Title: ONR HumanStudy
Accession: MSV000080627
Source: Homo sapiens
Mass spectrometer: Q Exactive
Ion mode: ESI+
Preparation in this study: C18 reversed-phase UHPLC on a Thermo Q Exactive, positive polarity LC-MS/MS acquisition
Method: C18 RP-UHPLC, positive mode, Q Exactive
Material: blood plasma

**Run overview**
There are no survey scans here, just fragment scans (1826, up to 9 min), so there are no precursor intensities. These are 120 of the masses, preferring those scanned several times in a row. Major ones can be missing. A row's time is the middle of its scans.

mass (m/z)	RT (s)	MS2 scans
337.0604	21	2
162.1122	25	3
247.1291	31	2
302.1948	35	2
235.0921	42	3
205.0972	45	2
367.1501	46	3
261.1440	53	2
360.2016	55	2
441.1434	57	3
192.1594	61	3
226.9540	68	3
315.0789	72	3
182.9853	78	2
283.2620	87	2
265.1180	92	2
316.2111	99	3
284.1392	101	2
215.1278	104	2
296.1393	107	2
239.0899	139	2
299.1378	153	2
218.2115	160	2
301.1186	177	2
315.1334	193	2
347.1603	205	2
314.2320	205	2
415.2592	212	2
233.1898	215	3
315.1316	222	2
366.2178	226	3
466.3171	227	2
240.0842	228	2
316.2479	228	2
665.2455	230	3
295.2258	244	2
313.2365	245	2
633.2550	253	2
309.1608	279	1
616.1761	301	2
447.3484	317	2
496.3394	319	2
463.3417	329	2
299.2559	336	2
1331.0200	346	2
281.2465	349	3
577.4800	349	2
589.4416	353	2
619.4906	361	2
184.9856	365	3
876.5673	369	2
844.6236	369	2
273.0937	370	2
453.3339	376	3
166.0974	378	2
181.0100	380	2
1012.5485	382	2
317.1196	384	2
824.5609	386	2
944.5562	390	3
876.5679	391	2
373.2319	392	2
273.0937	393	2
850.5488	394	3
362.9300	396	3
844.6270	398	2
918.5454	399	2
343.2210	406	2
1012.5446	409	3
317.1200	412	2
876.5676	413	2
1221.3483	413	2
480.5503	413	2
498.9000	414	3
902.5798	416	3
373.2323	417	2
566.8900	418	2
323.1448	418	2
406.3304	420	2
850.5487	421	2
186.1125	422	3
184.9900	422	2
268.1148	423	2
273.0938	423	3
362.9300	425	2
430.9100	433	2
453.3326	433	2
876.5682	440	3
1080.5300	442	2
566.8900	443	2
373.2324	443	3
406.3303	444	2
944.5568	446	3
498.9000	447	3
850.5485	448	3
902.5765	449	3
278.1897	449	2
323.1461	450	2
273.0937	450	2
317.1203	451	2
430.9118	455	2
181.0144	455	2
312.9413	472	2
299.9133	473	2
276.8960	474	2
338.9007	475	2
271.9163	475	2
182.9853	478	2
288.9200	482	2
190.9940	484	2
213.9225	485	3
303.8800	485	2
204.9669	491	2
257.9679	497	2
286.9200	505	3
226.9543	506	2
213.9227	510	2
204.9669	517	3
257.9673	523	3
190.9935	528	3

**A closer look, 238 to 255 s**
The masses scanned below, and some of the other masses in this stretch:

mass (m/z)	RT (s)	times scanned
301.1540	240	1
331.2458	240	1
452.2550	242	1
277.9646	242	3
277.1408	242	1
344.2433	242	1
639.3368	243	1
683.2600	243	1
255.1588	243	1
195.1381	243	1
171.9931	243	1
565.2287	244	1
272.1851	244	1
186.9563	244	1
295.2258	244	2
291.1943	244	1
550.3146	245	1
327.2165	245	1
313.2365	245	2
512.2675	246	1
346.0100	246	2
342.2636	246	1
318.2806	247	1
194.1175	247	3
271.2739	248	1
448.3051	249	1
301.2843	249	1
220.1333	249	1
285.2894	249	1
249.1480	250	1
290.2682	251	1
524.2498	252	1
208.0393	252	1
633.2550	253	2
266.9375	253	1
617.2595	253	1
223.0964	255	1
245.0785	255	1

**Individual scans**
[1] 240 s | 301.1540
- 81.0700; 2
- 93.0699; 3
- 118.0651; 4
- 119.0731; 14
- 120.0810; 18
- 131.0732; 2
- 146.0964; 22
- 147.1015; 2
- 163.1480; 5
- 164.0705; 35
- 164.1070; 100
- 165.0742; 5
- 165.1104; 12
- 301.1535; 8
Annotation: Best ion formula, uncertain: C17H21N2O3+.
Structure candidates for C17H20N2O3 [M+H]+, most likely first:
0.18 O=C(Nc1ccccc1)OCCN(CCO)c1ccccc1 (in silico)
0.82 something else
Peak assignments:
m/z 301.1535 C17H21N2O3+ precursor
m/z 164.1070 C10H14NO+
m/z 164.0705 C9H10NO2+
m/z 146.0964 C10H12N+
m/z 120.0810 C8H10N+
m/z 119.0731 C8H9N+•

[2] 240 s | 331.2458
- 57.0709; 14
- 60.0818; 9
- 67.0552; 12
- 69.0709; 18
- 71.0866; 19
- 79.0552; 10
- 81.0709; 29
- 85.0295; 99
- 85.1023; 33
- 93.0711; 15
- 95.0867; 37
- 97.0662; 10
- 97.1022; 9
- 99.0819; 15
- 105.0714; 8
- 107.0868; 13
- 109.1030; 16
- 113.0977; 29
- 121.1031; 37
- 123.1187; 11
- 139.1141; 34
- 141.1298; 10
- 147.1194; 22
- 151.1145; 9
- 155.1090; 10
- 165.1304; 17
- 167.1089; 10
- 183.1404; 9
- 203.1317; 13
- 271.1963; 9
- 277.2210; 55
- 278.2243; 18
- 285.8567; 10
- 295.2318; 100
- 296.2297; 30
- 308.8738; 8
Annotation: Small ions: 79.0552 C6H7+, 67.0552 C5H7+. No formula scored well. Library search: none.

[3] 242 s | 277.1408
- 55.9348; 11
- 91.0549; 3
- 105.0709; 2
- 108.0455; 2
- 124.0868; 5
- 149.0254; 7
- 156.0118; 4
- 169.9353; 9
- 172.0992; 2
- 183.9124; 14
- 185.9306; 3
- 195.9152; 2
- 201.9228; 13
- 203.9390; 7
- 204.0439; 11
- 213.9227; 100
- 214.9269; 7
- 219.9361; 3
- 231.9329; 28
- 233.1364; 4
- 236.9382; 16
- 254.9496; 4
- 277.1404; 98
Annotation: The ion is C14H22NaO4+. Another ion of the same compound would help confirm this. Some main peaks are unassigned, so the spectrum may be mixed.

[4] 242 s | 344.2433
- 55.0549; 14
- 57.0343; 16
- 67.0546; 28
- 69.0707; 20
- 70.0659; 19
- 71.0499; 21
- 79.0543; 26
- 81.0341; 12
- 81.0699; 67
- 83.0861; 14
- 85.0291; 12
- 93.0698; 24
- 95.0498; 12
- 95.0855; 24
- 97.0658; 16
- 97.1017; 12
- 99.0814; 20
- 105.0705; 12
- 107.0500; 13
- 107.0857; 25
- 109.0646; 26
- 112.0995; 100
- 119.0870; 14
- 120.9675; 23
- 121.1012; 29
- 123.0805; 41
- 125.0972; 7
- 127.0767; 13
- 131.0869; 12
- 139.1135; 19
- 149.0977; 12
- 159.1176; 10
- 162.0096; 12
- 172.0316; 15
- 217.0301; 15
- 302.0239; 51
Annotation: C18H34NO5+; most likely C18H30O5 as [M+NH4]+. No structure assigned.
Structure candidates for C18H30O5 [M+NH4]+, most likely first:
0.10 CCC1OC1CC1OC1CC1OC1CCCCCCCC(=O)O
0.90 something else
Peak assignments:
m/z 159.1176 C12H15+
m/z 123.0805 C8H11O+
m/z 121.1012 C9H13+
m/z 109.0646 C7H9O+
m/z 107.0857 C8H11+
m/z 107.0500 C7H7O+
m/z 105.0705 C8H9+
m/z 99.0814 C6H11O+
m/z 97.1017 C7H13+
m/z 95.0855 C7H11+
m/z 95.0498 C6H7O+
m/z 93.0698 C7H9+
m/z 85.0291 C4H5O2+
m/z 83.0861 C6H11+
m/z 81.0699 C6H9+
m/z 81.0341 C5H5O+
m/z 79.0543 C6H7+
m/z 71.0499 C4H7O+
m/z 69.0707 C5H9+
m/z 67.0546 C5H7+
m/z 57.0343 C3H5O+
m/z 55.0549 C4H7+

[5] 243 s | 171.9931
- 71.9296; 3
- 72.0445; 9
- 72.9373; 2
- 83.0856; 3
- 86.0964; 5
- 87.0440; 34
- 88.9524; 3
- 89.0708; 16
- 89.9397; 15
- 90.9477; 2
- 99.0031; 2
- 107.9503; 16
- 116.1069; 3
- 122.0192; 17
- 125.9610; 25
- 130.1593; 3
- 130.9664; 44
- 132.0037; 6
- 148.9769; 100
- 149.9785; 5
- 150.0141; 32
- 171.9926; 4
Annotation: Likely inorganic or metal-containing ion. A better scan would help confirm this.

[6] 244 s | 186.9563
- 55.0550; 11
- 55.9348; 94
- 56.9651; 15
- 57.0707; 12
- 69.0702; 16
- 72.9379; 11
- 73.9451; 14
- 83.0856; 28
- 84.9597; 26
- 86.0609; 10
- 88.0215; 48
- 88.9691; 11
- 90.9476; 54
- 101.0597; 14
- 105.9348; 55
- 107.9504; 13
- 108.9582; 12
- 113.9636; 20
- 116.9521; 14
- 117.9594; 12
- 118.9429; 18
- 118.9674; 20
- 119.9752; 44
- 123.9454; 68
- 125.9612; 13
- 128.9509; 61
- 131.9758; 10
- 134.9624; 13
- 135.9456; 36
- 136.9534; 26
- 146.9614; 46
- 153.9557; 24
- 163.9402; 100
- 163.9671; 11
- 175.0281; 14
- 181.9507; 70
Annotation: Likely inorganic or metal-containing ion.

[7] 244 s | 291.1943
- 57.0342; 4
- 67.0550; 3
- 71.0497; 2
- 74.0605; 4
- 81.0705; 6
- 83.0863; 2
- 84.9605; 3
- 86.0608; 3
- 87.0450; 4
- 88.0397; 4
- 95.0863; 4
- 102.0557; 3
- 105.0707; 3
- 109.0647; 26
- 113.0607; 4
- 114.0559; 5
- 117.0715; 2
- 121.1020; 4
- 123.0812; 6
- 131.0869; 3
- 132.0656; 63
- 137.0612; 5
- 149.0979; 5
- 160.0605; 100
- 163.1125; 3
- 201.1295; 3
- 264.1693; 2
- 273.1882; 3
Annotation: Best ion formula, uncertain: C18H27O3+. A better scan would help confirm this. Some main peaks are unassigned, so the spectrum may be mixed.

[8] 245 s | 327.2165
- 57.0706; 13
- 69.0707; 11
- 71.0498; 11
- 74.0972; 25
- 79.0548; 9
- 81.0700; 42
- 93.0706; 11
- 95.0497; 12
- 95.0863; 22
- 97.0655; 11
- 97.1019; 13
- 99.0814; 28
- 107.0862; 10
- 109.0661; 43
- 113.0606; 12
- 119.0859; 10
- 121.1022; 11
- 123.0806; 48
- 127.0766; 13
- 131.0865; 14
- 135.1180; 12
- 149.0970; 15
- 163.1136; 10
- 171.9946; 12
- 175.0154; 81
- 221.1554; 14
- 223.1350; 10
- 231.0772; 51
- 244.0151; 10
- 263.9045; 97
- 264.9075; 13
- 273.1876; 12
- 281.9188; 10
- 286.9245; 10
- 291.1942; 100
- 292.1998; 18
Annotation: Comes out with scan 4, and together they fit one molecule, C18H30O5, as [M+NH4]+ there and [M+H]+ here. So this ion is probably C18H31O5+.

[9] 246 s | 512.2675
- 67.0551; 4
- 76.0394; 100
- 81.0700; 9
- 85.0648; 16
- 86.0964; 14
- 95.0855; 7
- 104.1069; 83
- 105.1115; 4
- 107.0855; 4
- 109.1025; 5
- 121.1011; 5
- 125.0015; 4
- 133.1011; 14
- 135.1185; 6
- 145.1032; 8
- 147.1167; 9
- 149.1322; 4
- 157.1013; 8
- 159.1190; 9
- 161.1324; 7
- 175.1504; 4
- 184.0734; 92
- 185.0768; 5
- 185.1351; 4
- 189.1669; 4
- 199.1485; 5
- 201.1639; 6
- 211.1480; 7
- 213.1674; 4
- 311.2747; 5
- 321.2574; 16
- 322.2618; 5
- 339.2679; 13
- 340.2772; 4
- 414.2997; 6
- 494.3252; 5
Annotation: Small ions: 161.1324 C12H17+, 157.1013 C12H13+, 147.1167 C11H15+, 133.1011 C10H13+, 104.1069 C5H14NO+, 95.0855 C7H11+, 86.0964 C5H12N+, 81.0700 C6H9+, 76.0394 C2H6NO2+. Commonly read as 104.1069 (choline), though other structures fit. Ranked ion formulas (unconfirmed): C26H42NO7S+, score 0.50. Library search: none.

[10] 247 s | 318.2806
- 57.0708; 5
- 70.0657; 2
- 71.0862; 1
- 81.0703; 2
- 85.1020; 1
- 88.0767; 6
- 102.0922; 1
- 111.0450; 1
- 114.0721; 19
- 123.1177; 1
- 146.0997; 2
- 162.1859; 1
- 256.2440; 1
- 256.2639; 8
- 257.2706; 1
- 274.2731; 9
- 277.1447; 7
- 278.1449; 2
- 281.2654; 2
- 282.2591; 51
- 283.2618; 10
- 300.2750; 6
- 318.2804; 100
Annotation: Neutral losses: 2 H2O to 282.2591. Small ions: 88.0767 C4H10NO+, 57.0708 C4H9+. No formula scored well. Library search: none.

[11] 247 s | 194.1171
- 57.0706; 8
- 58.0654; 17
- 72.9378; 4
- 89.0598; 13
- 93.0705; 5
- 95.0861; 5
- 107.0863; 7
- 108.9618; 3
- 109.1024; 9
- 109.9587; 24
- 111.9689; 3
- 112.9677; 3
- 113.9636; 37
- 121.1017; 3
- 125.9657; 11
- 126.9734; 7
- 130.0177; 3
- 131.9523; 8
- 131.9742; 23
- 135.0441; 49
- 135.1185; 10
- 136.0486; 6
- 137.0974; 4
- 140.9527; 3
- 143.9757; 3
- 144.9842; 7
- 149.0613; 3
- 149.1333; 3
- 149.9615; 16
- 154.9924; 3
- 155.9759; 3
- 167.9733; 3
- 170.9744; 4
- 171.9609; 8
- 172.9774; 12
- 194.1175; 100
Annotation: Best ion formula, uncertain: C11H16NO2+.

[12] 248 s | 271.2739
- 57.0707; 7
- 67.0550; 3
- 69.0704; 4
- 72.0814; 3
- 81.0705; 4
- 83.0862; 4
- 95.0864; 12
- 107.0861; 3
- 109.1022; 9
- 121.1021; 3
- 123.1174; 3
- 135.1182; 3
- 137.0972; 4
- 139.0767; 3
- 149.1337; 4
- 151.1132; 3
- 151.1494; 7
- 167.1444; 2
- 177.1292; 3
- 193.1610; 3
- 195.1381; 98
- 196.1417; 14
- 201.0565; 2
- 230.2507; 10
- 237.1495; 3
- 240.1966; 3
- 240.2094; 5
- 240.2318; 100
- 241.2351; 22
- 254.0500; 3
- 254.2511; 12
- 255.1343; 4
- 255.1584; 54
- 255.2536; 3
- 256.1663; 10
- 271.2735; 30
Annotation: C16H35N2O+; most likely C16H34N2O as [M+H]+. No structure assigned. Some main peaks are unassigned, so the spectrum may be mixed.

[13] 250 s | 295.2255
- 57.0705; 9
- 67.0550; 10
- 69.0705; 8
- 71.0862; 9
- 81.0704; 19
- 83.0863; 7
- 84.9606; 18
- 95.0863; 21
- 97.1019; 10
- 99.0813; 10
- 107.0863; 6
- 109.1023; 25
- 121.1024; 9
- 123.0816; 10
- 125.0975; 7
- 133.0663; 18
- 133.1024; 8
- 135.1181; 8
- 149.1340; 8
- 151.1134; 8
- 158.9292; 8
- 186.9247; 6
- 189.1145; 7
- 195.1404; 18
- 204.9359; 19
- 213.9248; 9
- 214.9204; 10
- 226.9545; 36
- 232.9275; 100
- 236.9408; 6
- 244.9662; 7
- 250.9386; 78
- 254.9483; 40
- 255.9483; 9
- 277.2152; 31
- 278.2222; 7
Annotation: Best ion formula, uncertain: C18H31O3+. A better scan would help confirm this. Some main peaks are unassigned, so the spectrum may be mixed.

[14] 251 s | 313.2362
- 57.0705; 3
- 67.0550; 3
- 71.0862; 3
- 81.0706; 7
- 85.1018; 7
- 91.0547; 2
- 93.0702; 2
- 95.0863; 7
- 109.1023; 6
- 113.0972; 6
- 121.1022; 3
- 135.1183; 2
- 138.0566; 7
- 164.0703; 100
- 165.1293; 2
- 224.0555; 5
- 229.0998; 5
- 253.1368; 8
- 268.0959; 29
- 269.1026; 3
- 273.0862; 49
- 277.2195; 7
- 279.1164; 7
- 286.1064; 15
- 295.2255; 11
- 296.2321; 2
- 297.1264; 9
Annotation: Best ion formula, uncertain: C18H33O4+. A better scan would help confirm this. Some main peaks are unassigned, so the spectrum may be mixed.

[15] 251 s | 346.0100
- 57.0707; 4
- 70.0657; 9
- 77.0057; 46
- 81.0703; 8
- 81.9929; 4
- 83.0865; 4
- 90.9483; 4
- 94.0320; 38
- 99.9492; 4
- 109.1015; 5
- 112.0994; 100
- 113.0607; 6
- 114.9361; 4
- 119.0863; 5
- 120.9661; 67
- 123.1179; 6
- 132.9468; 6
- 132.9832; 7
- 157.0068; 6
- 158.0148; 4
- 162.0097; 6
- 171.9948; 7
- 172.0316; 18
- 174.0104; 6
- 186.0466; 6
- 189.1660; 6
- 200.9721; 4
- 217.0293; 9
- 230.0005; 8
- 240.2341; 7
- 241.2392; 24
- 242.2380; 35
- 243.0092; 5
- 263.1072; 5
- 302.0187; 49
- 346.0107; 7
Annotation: Reads as iron adduct ion (FeC10H14N2O8+). A better scan would help confirm this.

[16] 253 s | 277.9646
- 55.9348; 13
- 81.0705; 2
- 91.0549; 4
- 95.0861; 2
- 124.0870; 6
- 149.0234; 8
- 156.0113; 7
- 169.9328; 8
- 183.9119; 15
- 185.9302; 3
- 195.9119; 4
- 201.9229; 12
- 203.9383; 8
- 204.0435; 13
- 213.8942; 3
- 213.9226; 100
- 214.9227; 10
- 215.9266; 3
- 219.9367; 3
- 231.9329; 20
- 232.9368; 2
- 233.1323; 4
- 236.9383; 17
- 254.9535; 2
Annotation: Likely inorganic or metal-containing ion.

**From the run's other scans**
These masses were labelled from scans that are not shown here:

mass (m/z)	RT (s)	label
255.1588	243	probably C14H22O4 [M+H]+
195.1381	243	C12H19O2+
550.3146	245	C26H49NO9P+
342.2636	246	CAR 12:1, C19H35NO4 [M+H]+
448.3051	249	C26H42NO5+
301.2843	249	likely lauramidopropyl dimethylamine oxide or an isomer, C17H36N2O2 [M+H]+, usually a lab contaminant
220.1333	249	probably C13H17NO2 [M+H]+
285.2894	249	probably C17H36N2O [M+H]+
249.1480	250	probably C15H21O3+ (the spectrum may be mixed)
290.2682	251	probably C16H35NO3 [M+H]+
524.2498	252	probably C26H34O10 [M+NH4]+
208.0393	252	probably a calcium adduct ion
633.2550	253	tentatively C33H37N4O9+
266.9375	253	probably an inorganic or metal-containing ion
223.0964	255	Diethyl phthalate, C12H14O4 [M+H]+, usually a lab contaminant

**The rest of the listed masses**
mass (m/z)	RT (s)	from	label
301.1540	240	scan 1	tentatively C17H21N2O3+
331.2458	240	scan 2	no label
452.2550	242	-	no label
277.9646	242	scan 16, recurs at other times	probably an inorganic or metal-containing ion (perhaps background, or a peak's tail)
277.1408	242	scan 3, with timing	probably [M+Na]+ of the molecule that gives 255.1588 (C14H22O4)
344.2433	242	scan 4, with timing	probably [M+NH4]+ of the molecule that gives 327.2165 (C18H30O5)
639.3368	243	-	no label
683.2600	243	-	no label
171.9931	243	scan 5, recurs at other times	probably an inorganic or metal-containing ion (perhaps background, or a peak's tail)
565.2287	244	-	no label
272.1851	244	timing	probably [M+NH4]+ of the molecule that gives 255.1588 (C14H22O4)
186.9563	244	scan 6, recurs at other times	probably an inorganic or metal-containing ion (perhaps background, or a peak's tail)
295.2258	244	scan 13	tentatively C18H31O3+ (the spectrum may be mixed)
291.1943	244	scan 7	tentatively C18H27O3+ (the spectrum may be mixed)
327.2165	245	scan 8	probably C18H30O5 [M+H]+
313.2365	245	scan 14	tentatively C18H33O4+ (the spectrum may be mixed)
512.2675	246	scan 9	no label
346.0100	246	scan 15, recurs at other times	probably an iron adduct ion (perhaps background, or a peak's tail)
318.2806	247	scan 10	no label
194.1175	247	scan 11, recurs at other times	tentatively C11H16NO2+ (perhaps background, or a peak's tail)
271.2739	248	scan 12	probably C16H34N2O [M+H]+ (the spectrum may be mixed)
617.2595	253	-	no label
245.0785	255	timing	probably [M+Na]+ of the molecule that gives 223.0964 (Diethyl phthalate), usually a lab contaminant

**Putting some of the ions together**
- At 243 s, 3 masses probably come from one molecule, C14H22O4: 255.1588 [M+H]+, 277.1408 [M+Na]+ and 272.1851 [M+NH4]+.
- At 245 s, 2 masses probably come from one molecule, C18H30O5: 327.2165 [M+H]+ and 344.2433 [M+NH4]+.
- At 255 s, 2 masses probably come from one molecule, Diethyl phthalate (C12H14O4), usually a lab contaminant: 223.0964 [M+H]+ and 245.0785 [M+Na]+.